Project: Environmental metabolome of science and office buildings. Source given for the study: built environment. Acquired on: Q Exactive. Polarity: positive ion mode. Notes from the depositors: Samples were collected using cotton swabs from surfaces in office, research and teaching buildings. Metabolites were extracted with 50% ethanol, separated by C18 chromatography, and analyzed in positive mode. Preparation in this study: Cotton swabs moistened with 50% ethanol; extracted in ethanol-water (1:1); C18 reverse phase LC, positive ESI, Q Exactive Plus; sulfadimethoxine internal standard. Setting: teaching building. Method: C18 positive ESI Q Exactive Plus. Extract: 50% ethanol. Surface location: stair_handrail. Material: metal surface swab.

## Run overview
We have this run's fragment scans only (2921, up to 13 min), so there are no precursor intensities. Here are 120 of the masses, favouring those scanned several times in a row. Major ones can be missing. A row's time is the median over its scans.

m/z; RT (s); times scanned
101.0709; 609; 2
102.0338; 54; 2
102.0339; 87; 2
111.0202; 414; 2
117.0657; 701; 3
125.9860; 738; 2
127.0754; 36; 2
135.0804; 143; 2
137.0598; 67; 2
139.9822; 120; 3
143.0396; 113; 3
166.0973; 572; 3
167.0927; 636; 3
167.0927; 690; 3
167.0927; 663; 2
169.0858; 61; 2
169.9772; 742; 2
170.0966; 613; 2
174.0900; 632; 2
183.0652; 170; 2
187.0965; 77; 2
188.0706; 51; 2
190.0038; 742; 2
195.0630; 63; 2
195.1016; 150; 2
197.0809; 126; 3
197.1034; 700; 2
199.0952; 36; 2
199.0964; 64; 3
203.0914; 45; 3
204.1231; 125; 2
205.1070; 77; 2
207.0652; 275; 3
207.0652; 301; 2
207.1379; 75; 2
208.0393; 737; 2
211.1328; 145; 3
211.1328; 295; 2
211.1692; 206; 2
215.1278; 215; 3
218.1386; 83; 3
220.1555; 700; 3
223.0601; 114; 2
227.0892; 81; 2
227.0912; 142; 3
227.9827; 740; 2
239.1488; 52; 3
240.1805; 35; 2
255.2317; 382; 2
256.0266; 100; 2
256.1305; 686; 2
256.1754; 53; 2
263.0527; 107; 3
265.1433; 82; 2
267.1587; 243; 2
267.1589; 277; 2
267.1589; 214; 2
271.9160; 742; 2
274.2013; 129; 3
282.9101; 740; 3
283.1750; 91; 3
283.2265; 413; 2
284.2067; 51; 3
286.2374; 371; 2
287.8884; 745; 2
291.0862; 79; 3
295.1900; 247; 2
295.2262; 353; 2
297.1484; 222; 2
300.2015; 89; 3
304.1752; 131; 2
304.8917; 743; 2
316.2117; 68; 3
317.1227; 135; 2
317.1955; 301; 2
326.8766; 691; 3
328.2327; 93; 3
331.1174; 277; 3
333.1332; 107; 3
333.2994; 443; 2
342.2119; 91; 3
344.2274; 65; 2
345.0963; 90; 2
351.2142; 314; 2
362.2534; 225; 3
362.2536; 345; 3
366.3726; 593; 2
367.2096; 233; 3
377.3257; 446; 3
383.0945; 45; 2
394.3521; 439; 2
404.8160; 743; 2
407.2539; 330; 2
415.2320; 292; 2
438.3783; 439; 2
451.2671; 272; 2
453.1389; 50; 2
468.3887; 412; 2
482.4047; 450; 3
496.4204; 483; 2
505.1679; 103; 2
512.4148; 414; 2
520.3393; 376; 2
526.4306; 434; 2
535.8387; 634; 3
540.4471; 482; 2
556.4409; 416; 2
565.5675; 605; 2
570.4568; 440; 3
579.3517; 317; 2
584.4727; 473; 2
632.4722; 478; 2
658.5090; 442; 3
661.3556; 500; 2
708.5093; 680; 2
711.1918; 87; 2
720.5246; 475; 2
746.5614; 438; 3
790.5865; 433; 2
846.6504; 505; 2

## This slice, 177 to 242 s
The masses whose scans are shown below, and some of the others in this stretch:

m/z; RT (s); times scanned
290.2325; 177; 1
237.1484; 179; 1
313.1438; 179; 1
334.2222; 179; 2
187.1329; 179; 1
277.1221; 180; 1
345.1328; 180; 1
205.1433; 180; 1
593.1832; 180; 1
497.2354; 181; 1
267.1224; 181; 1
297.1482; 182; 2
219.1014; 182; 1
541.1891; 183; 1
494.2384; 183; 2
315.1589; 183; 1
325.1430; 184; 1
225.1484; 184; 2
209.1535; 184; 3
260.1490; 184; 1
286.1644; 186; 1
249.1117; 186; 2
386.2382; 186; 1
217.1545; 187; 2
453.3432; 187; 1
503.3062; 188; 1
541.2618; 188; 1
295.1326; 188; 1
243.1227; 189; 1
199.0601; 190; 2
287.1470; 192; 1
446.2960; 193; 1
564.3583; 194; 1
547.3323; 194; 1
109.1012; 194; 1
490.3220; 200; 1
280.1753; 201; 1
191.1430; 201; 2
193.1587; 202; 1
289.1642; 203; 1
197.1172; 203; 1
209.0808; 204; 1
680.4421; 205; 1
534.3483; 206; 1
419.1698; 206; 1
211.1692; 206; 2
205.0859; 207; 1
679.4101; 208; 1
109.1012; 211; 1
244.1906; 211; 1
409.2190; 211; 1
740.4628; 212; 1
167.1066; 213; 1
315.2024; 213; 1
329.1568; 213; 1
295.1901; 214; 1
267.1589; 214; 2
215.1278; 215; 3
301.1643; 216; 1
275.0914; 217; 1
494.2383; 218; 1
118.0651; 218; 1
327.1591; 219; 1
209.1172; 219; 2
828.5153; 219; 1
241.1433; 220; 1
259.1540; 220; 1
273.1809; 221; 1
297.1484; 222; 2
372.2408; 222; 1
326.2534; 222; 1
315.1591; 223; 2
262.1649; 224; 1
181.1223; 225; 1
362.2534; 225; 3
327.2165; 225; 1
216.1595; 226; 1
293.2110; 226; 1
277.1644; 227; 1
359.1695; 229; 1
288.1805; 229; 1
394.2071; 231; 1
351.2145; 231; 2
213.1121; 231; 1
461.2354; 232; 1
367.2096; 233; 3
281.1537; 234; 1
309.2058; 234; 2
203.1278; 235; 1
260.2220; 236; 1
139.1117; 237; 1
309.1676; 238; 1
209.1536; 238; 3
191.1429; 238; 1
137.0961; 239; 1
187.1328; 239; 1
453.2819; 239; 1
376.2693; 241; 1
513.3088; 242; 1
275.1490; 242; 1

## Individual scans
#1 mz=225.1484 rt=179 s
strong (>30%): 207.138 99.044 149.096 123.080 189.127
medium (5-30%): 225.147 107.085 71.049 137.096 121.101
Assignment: Level 3: related to the [M+H]+ ion of 7-methylidene-10-oxo-4-propan-2-ylundec-5-enoic acid, C=C(C=CC(CCC(=O)O)C(C)C)CCC(C)=O, with -C2H4 (-28.0313 Da). Ion C13H21O3+, neutral C13H20O3. The scaffold is a hypothesis.
Peak assignments:
  225.147: C13H21O3+ precursor
  207.138: C13H19O2+
  189.127: C13H17O+
  149.096: C10H13O+
  137.096: C9H13O+
  123.080: C8H11O+
  121.101: C9H13+
  107.085: C8H11+
  99.044: C5H7O2+

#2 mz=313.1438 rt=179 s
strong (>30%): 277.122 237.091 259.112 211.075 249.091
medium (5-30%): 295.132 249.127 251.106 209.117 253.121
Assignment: The ion is C19H21O4+. Estimated probability 1.00.
Peak assignments:
  295.132: C19H19O3+
  277.122: C19H17O2+
  259.112: C19H15O+
  253.121: C17H17O2+
  251.106: C17H15O2+
  249.127: C18H17O+
  249.091: C17H13O2+
  237.091: C16H13O2+
  211.075: C14H11O2+
  209.117: C12H17O3+

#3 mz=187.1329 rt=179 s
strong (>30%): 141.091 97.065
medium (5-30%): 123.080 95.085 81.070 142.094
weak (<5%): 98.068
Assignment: The ion is C10H19O3+. Estimated probability 1.00.
Peak assignments:
  141.091: C8H13O2+
  123.080: C8H11O+
  97.065: C6H9O+
  95.085: C7H11+
  81.070: C6H9+

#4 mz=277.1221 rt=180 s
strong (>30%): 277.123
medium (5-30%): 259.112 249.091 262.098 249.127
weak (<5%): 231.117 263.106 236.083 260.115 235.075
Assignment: The ion is C19H17O2+. Estimated probability 1.00.
Peak assignments:
  277.123: C19H17O2+ precursor
  263.106: C18H15O2+
  262.098: C18H14O2+•
  259.112: C19H15O+
  249.127: C18H17O+
  249.091: C17H13O2+
  236.083: C16H12O2+•
  235.075: C16H11O2+
  231.117: C18H15+

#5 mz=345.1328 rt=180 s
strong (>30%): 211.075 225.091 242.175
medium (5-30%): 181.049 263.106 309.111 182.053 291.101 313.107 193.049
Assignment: C19H21O6+; most likely C19H20O6 as [M+H]+. No structure assigned. Estimated probability 0.93.
Possible structures for C19H20O6 [M+H]+ (probability):
  carpinontriol B, O=C1CCc2ccc(O)c(c2)-c2cc(ccc2O)CC(O)C(O)C1O: 0.13
  Carpinontriol A, O=C1CC(O)C(O)Cc2ccc(O)c(c2)-c2cc(ccc2O)CC1O: 0.11
  O=C1CC(O)Cc2ccc(O)c(c2)-c2cc(ccc2O)CC(O)C1O: 0.04
  not listed: 0.72
Peak assignments:
  313.107: C18H17O5+
  309.111: C19H17O4+
  291.101: C19H15O3+
  263.106: C18H15O2+
  225.091: C15H13O2+
  211.075: C14H11O2+
  193.049: C10H9O4+
  181.049: C9H9O4+

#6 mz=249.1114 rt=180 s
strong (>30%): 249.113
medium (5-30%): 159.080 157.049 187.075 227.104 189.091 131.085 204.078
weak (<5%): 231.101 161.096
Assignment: The ion is C14H17O4+. Estimated probability 1.00.
Peak assignments:
  249.113: C14H17O4+ precursor
  231.101: C14H15O3+
  204.078: C12H12O3+•
  189.091: C12H13O2+
  187.075: C12H11O2+
  161.096: C11H13O+
  159.080: C11H11O+
  157.049: C7H9O4+
  131.085: C10H11+

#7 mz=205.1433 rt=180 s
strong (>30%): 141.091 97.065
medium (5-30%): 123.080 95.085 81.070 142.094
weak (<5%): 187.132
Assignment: C10H21O4+; most likely C10H20O4 as [M+H]+. No structure assigned. Estimated probability 0.99.
Peak assignments:
  141.091: C8H13O2+
  123.080: C8H11O+
  97.065: C6H9O+
  95.085: C7H11+
  81.070: C6H9+

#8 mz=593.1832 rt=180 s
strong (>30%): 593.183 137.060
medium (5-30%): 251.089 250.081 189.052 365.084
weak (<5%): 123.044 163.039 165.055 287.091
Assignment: C26H34NaO14+; most likely C26H34O14 as [M+Na]+. No structure assigned. Estimated probability 0.98. Class: Tannins.
Possible structures for C26H34O14 [M+Na]+ (probability):
  COc1cc(C(=O)OCC2OC(Oc3c(OC)cc(CC(O)CO)cc3OC)C(O)C(O)C2O)cc(OC)c1O (in silico): 0.15
  not listed: 0.85
Peak assignments:
  593.183: C26H34NaO14+ precursor
  365.084: C15H18NaO9+
  287.091: C16H15O5+
  251.089: C11H16NaO5+
  250.081: C11H15NaO5+•
  189.052: C9H10NaO3+
  165.055: C9H9O3+
  163.039: C9H7O3+
  137.060: C8H9O2+
  123.044: C7H7O2+

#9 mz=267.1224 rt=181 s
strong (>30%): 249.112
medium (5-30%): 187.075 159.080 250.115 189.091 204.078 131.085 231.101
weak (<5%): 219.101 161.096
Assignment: C14H19O5+; most likely C14H18O5 as [M+H]+. No structure assigned. Estimated probability 0.95.
Peak assignments:
  249.112: C14H17O4+
  231.101: C14H15O3+
  219.101: C13H15O3+
  189.091: C12H13O2+
  187.075: C12H11O2+
  161.096: C11H13O+
  159.080: C11H11O+
  131.085: C10H11+

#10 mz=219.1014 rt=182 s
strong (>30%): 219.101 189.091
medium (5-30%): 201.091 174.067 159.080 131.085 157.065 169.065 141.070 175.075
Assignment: The ion is C13H15O3+. Estimated probability 1.00.
Peak assignments:
  219.101: C13H15O3+ precursor
  201.091: C13H13O2+
  189.091: C12H13O2+
  175.075: C11H11O2+
  174.067: C11H10O2+•
  169.065: C12H9O+
  159.080: C11H11O+
  157.065: C11H9O+
  141.070: C11H9+
  131.085: C10H11+

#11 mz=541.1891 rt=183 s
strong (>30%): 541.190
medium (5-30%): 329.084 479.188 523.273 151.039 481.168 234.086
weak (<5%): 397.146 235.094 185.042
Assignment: C23H34NaO13+; most likely C23H34O13 as [M+Na]+. No structure assigned. Estimated probability 0.98. Class: Saccharolipids.
Peak assignments:
  541.190: C23H34NaO13+ precursor
  481.168: C21H30NaO11+
  479.188: C22H32NaO10+
  397.146: C17H26NaO9+
  329.084: C12H18NaO9+
  235.094: C11H16NaO4+
  234.086: C11H15NaO4+•
  185.042: C6H10NaO5+
  151.039: C8H7O3+

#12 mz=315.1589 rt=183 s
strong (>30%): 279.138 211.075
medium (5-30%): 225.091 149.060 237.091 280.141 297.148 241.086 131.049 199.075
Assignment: The ion is C19H23O4+. Estimated probability 1.00.
Peak assignments:
  297.148: C19H21O3+
  279.138: C19H19O2+
  241.086: C15H13O3+
  237.091: C16H13O2+
  225.091: C15H13O2+
  211.075: C14H11O2+
  199.075: C13H11O2+
  149.060: C9H9O2+
  131.049: C9H7O+

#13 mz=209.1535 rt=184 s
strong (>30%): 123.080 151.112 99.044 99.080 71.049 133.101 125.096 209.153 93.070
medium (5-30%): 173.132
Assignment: The ion is C13H21O2+. Estimated probability 1.00.
Peak assignments:
  209.153: C13H21O2+ precursor
  173.132: C13H17+
  151.112: C10H15O+
  133.101: C10H13+
  125.096: C8H13O+
  123.080: C8H11O+
  99.080: C6H11O+
  99.044: C5H7O2+
  93.070: C7H9+
  71.049: C4H7O+

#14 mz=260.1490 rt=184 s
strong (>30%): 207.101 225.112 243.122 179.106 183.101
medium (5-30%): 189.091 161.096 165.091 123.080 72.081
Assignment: The ion is C12H22NO5+. Estimated probability 1.00.
Peak assignments:
  243.122: C12H19O5+
  225.112: C12H17O4+
  207.101: C12H15O3+
  189.091: C12H13O2+
  183.101: C10H15O3+
  179.106: C11H15O2+
  165.091: C10H13O2+
  161.096: C11H13O+
  123.080: C8H11O+

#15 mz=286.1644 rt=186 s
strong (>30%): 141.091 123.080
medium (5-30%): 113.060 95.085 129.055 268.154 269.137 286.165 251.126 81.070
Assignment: The ion is C14H24NO5+. Estimated probability 1.00.
Peak assignments:
  286.165: C14H24NO5+ precursor
  269.137: C14H21O5+
  268.154: C14H22NO4+
  141.091: C8H13O2+
  129.055: C6H9O3+
  123.080: C8H11O+
  113.060: C6H9O2+
  95.085: C7H11+
  81.070: C6H9+

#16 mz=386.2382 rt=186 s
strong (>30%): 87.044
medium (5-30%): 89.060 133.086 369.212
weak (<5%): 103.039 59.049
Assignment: C16H36NO9+; most likely C16H32O9 as [M+NH4]+. No structure assigned. Estimated probability 0.99.
Possible structures for C16H32O9 [M+NH4]+ (probability):
  CC(=O)OCCOCCOCCOCCOCCOCCOCCO (in silico): 0.07
  COC(=O)CCOCCOCCOCCOCCOCCOCCO: 0.03
  not listed: 0.90
Peak assignments:
  369.212: C16H33O9+
  133.086: C6H13O3+
  89.060: C4H9O2+
  87.044: C4H7O2+

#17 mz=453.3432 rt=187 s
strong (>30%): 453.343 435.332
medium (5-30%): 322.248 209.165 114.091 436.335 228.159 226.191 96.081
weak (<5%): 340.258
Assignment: The ion is C24H45N4O4+. Estimated probability 0.99. Class: Lactams.
Peak assignments:
  453.343: C24H45N4O4+ precursor
  435.332: C24H43N4O3+
  322.248: C18H32N3O2+
  228.159: C12H22NO3+
  226.191: C12H24N3O+
  209.165: C12H21N2O+
  114.091: C6H12NO+
  96.081: C6H10N+

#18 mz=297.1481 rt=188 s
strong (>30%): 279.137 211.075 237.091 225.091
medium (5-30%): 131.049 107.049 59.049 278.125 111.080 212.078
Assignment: The ion is C19H21O3+. Estimated probability 1.00.
Peak assignments:
  279.137: C19H19O2+
  237.091: C16H13O2+
  225.091: C15H13O2+
  211.075: C14H11O2+
  131.049: C9H7O+
  111.080: C7H11O+
  107.049: C7H7O+
  59.049: C3H7O+

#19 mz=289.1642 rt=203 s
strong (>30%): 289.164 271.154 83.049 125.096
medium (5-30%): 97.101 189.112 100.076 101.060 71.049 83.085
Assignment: The ion is C14H25O6+. Estimated probability 0.97.
Peak assignments:
  289.164: C14H25O6+ precursor
  271.154: C14H23O5+
  189.112: C9H17O4+
  125.096: C8H13O+
  101.060: C5H9O2+
  97.101: C7H13+
  83.085: C6H11+
  83.049: C5H7O+
  71.049: C4H7O+

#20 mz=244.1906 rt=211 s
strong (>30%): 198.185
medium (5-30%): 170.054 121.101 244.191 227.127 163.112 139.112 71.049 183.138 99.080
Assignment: C13H26NO3+; most likely C13H25NO3 as [M+H]+. No structure assigned. Estimated probability 0.82.
Peak assignments:
  244.191: C13H26NO3+ precursor
  198.185: C12H24NO+
  183.138: C11H19O2+
  163.112: C11H15O+
  139.112: C9H15O+
  121.101: C9H13+
  99.080: C6H11O+
  71.049: C4H7O+

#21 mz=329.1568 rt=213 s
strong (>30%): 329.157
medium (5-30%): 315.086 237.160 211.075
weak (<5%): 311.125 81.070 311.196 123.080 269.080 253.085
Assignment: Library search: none. Formula: undetermined. Low-mass fragments fit 123.080 C8H11O+, 81.070 C6H9+.

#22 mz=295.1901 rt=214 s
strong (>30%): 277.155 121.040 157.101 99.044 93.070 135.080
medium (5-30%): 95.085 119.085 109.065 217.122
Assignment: C17H27O4+; most likely C17H26O4 as [M+H]+. No structure assigned. Estimated probability 0.73.
Peak assignments:
  217.122: C14H17O2+
  157.101: C12H13+
  135.080: C9H11O+
  119.085: C9H11+
  109.065: C7H9O+
  99.044: C5H7O2+
  95.085: C7H11+
  93.070: C7H9+

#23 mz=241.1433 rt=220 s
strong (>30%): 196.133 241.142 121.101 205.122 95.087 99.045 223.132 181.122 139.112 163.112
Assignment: Tentative composition C13H21O4+. Estimated probability 0.87.
Possible structures for C13H20O4 [M+H]+ (probability):
  bis(prop-2-enyl) heptanedioate, C=CCOC(=O)CCCCCC(=O)OCC=C: 0.04
  C#CCOC(=O)CCCCCCCCC(=O)O (in silico): 0.03
  9-acetyloxynona-2,7-dienyl acetate, CC(=O)OCC=CCCCC=CCOC(C)=O: 0.03
  not listed: 0.90
Peak assignments:
  241.142: C13H21O4+ precursor
  223.132: C13H19O3+
  205.122: C13H17O2+
  181.122: C11H17O2+
  163.112: C11H15O+
  139.112: C9H15O+
  121.101: C9H13+

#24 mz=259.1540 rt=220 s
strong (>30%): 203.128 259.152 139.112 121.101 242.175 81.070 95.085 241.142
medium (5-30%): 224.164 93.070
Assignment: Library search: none. Formula: undetermined. Low-mass fragments fit 139.112 C9H15O+, 121.101 C9H13+, 95.085 C7H11+, 93.070 C7H9+, 81.070 C6H9+.

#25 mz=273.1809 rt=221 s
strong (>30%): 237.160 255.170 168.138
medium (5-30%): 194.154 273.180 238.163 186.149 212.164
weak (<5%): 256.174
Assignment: C13H25N2O4+; most likely C13H24N2O4 as [M+H]+. No structure assigned. Estimated probability 0.80. Class: Fatty Acyls. This scan alone may not settle the call.
Peak assignments:
  273.180: C13H25N2O4+ precursor
  255.170: C13H23N2O3+
  237.160: C13H21N2O2+
  212.164: C12H22NO2+
  194.154: C12H20NO+
  186.149: C10H20NO2+
  168.138: C10H18NO+

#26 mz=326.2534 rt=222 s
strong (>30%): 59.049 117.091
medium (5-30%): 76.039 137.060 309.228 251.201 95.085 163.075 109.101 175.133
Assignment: Likely PPG (5), CC(O)COC(C)COC(C)COC(C)COC(C)CO or a close isomer (C15H32O6, [M+NH4]+). Estimated probability 0.73. Class: Organooxygen compounds.
Possible structures for C15H32O6 [M+NH4]+ (probability):
  PPG (5), CC(O)COC(C)COC(C)COC(C)COC(C)CO: 0.27
  OCCCOCCCOCCCOCCCOCCCO: 0.15
  not listed: 0.58
Peak assignments:
  175.133: C9H19O3+
  137.060: C8H9O2+
  117.091: C6H13O2+
  109.101: C8H13+
  95.085: C7H11+
  59.049: C3H7O+

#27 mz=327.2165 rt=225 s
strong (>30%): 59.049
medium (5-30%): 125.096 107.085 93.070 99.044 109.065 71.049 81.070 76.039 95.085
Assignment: C18H31O5+; most likely C18H30O5 as [M+H]+. No structure assigned. Estimated probability 0.84.
Peak assignments:
  125.096: C8H13O+
  109.065: C7H9O+
  107.085: C8H11+
  99.044: C5H7O2+
  95.085: C7H11+
  93.070: C7H9+
  81.070: C6H9+
  71.049: C4H7O+
  59.049: C3H7O+

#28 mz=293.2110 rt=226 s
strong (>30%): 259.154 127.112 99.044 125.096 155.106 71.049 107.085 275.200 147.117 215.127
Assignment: C18H29O3+; most likely C18H28O3 as [M+H]+. No structure assigned. Estimated probability 0.86.
Peak assignments:
  275.200: C18H27O2+
  155.106: C9H15O2+
  147.117: C11H15+
  127.112: C8H15O+
  125.096: C8H13O+
  107.085: C8H11+
  99.044: C5H7O2+
  71.049: C4H7O+

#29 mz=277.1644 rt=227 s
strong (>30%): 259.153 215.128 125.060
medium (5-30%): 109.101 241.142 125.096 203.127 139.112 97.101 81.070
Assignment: Probably MG 10:1;O2, C13H24O6, as [M+H]+. Estimated probability 0.77.
Peak assignments:
  259.153: C13H23O5+
  241.142: C13H21O4+
  215.128: C11H19O4+
  203.127: C10H19O4+
  139.112: C9H15O+
  125.096: C8H13O+
  125.060: C7H9O2+
  109.101: C8H13+
  97.101: C7H13+
  81.070: C6H9+

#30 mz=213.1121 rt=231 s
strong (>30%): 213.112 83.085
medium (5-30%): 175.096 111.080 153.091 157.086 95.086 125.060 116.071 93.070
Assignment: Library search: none. Formula: undetermined. Neutral losses: C2H4O2 to 153.091. Low-mass fragments fit 157.086 C8H13O3+, 125.060 C7H9O2+, 111.080 C7H11O+, 95.086 C7H11+, 93.070 C7H9+, 83.085 C6H11+.

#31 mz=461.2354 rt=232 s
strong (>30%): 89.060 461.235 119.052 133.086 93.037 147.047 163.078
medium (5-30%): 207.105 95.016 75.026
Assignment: Tentative composition C20H38NaO10+. Another ion of the same compound would help confirm this.

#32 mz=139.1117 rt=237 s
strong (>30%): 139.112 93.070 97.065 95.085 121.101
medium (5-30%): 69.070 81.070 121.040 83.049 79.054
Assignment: The ion is C9H15O+. May be an in-source fragment. Estimated probability 1.00.
Peak assignments:
  139.112: C9H15O+ precursor
  121.101: C9H13+
  97.065: C6H9O+
  95.085: C7H11+
  93.070: C7H9+
  83.049: C5H7O+
  81.070: C6H9+
  79.054: C6H7+
  69.070: C5H9+

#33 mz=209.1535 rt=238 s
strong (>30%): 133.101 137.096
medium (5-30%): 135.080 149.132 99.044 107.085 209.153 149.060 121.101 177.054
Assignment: The ion is C13H21O2+. Estimated probability 1.00.
Peak assignments:
  209.153: C13H21O2+ precursor
  149.132: C11H17+
  137.096: C9H13O+
  135.080: C9H11O+
  133.101: C10H13+
  121.101: C9H13+
  107.085: C8H11+
  99.044: C5H7O2+

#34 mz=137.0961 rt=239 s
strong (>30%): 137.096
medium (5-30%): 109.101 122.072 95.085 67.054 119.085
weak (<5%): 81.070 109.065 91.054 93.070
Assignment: The ion is C9H13O+. Estimated probability 1.00.
Peak assignments:
  137.096: C9H13O+ precursor
  122.072: C8H10O+•
  119.085: C9H11+
  109.101: C8H13+
  109.065: C7H9O+
  95.085: C7H11+
  93.070: C7H9+
  91.054: C7H7+
  81.070: C6H9+
  67.054: C5H7+

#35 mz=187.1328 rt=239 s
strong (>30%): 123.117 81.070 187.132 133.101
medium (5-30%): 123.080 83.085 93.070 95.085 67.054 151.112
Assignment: C10H19O3+; most likely C10H18O3 as [M+H]+. No structure assigned. Estimated probability 0.96.
Peak assignments:
  187.132: C10H19O3+ precursor
  151.112: C10H15O+
  133.101: C10H13+
  123.117: C9H15+
  123.080: C8H11O+
  95.085: C7H11+
  93.070: C7H9+
  83.085: C6H11+
  81.070: C6H9+
  67.054: C5H7+

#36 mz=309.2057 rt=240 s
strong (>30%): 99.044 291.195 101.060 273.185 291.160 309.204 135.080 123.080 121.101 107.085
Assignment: The ion is C18H29O4+. Estimated probability 1.00.
Peak assignments:
  309.204: C18H29O4+ precursor
  291.195: C18H27O3+
  273.185: C18H25O2+
  135.080: C9H11O+
  123.080: C8H11O+
  121.101: C9H13+
  107.085: C8H11+
  101.060: C5H9O2+
  99.044: C5H7O2+

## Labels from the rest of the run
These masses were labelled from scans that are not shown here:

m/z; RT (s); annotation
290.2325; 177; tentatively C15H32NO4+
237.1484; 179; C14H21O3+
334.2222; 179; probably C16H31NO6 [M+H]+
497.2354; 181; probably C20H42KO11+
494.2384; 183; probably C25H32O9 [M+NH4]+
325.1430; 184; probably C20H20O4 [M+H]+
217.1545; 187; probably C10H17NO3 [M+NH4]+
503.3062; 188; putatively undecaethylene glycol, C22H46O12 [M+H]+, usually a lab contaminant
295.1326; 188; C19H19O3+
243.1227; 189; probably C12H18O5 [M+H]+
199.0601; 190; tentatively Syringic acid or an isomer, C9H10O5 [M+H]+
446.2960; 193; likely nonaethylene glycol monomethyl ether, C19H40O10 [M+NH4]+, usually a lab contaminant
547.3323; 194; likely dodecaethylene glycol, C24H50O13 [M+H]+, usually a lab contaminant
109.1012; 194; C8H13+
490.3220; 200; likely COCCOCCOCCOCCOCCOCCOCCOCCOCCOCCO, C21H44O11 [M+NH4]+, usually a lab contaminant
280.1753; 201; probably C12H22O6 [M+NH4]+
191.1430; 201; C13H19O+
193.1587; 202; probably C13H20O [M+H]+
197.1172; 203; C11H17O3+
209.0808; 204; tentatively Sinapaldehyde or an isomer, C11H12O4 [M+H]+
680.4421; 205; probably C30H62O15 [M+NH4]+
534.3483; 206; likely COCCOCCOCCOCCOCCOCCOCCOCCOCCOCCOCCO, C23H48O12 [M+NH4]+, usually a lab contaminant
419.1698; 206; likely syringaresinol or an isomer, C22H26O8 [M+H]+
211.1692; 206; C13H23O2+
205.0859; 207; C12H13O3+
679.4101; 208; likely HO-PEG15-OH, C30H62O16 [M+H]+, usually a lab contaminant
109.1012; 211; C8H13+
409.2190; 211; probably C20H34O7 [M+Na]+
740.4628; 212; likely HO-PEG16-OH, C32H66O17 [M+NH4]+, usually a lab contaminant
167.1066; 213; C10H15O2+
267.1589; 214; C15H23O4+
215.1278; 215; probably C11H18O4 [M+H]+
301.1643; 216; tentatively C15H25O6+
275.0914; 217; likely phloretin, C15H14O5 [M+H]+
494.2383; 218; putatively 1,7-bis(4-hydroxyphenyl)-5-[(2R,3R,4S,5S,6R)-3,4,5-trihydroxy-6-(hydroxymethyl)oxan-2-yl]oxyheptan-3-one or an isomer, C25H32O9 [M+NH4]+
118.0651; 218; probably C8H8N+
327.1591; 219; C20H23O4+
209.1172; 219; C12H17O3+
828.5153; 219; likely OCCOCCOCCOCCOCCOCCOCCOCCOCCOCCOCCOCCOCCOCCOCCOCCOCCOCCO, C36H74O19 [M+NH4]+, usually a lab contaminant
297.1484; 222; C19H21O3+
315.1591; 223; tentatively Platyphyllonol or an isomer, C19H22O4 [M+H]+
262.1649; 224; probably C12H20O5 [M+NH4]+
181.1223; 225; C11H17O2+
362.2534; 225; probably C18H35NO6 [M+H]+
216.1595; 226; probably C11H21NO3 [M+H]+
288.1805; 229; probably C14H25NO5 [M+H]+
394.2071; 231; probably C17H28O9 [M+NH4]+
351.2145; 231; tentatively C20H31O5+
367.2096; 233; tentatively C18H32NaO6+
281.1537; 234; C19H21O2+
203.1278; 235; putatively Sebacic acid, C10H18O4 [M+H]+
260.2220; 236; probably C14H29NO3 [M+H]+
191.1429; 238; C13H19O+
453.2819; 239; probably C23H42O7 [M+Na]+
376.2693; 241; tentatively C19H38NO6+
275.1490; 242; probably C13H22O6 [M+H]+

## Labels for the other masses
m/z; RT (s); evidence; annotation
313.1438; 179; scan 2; C19H21O4+
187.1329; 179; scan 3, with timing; probably [M+H-H2O]+ of the molecule that gives 205.1433 (C10H20O4)
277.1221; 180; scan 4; C19H17O2+
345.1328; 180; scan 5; probably C19H20O6 [M+H]+
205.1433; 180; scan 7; probably C10H20O4 [M+H]+
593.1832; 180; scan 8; probably C26H34O14 [M+Na]+
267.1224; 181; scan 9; probably C14H18O5 [M+H]+
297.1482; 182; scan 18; C19H21O3+
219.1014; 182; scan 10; C13H15O3+
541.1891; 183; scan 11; probably C23H34O13 [M+Na]+
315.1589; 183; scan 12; C19H23O4+
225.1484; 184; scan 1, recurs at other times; probably C13H20O3 [M+H]+ (perhaps background, or a peak's tail)
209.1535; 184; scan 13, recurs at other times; C13H21O2+ (perhaps background, or a peak's tail)
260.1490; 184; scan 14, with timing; probably [M+NH4]+ of the molecule that gives 243.1227 (C12H18O5)
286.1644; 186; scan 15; C14H24NO5+
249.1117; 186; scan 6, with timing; probably [M+H-H2O]+ of the molecule that gives 267.1224 (C14H18O5)
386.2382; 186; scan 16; probably C16H32O9 [M+NH4]+
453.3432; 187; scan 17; C24H45N4O4+
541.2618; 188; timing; probably [M+K]+ of the molecule that gives 503.3062 (putatively undecaethylene glycol), usually a lab contaminant
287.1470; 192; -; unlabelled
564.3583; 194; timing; probably [M+NH4]+ of the molecule that gives 547.3323 (likely dodecaethylene glycol), usually a lab contaminant
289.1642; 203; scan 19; C14H25O6+
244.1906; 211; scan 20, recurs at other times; probably C13H25NO3 [M+H]+ (perhaps background, or a peak's tail)
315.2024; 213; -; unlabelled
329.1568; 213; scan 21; unlabelled
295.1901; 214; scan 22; probably C17H26O4 [M+H]+
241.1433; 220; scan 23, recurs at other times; tentatively C13H21O4+ (perhaps background, or a peak's tail)
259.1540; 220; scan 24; unlabelled
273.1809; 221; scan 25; probably C13H24N2O4 [M+H]+
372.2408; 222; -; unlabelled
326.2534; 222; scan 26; likely PPG (5) or an isomer, C15H32O6 [M+NH4]+, usually a lab contaminant
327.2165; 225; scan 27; probably C18H30O5 [M+H]+
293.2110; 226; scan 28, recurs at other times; probably C18H28O3 [M+H]+ (perhaps background, or a peak's tail)
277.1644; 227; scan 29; likely MG 10:1;O2, C13H24O6 [M+H]+
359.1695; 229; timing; probably [M+H-H2O]+ of the molecule that gives 394.2071 (C17H28O9)
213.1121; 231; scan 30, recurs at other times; unlabelled (perhaps background, or a peak's tail)
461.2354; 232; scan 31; tentatively C20H38NaO10+
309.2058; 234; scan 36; C18H29O4+
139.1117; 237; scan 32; C9H15O+
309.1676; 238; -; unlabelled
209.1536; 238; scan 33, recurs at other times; C13H21O2+ (perhaps background, or a peak's tail)
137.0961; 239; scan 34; C9H13O+
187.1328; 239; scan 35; probably C10H18O3 [M+H]+
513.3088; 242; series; probably a PEG-type polymer or detergent, one of a series with steps of C2H4O

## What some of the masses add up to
- At 180 s, 2 masses probably come from one molecule, C10H20O4: 205.1433 [M+H]+ and 187.1329 [M+H-H2O]+.
- At 181 s, 2 masses probably come from one molecule, C14H18O5: 267.1224 [M+H]+ and 249.1117 [M+H-H2O]+.
- At 188 s, 2 masses probably come from one molecule, putatively undecaethylene glycol (C22H46O12), usually a lab contaminant: 503.3062 [M+H]+ and 541.2618 [M+K]+.
- At 189 s, 2 masses probably come from one molecule, C12H18O5: 243.1227 [M+H]+ and 260.1490 [M+NH4]+.
- At 194 s, 2 masses probably come from one molecule, likely dodecaethylene glycol (C24H50O13), usually a lab contaminant: 547.3323 [M+H]+ and 564.3583 [M+NH4]+.
- At 231 s, 2 masses probably come from one molecule, C17H28O9: 394.2071 [M+NH4]+ and 359.1695 [M+H-H2O]+.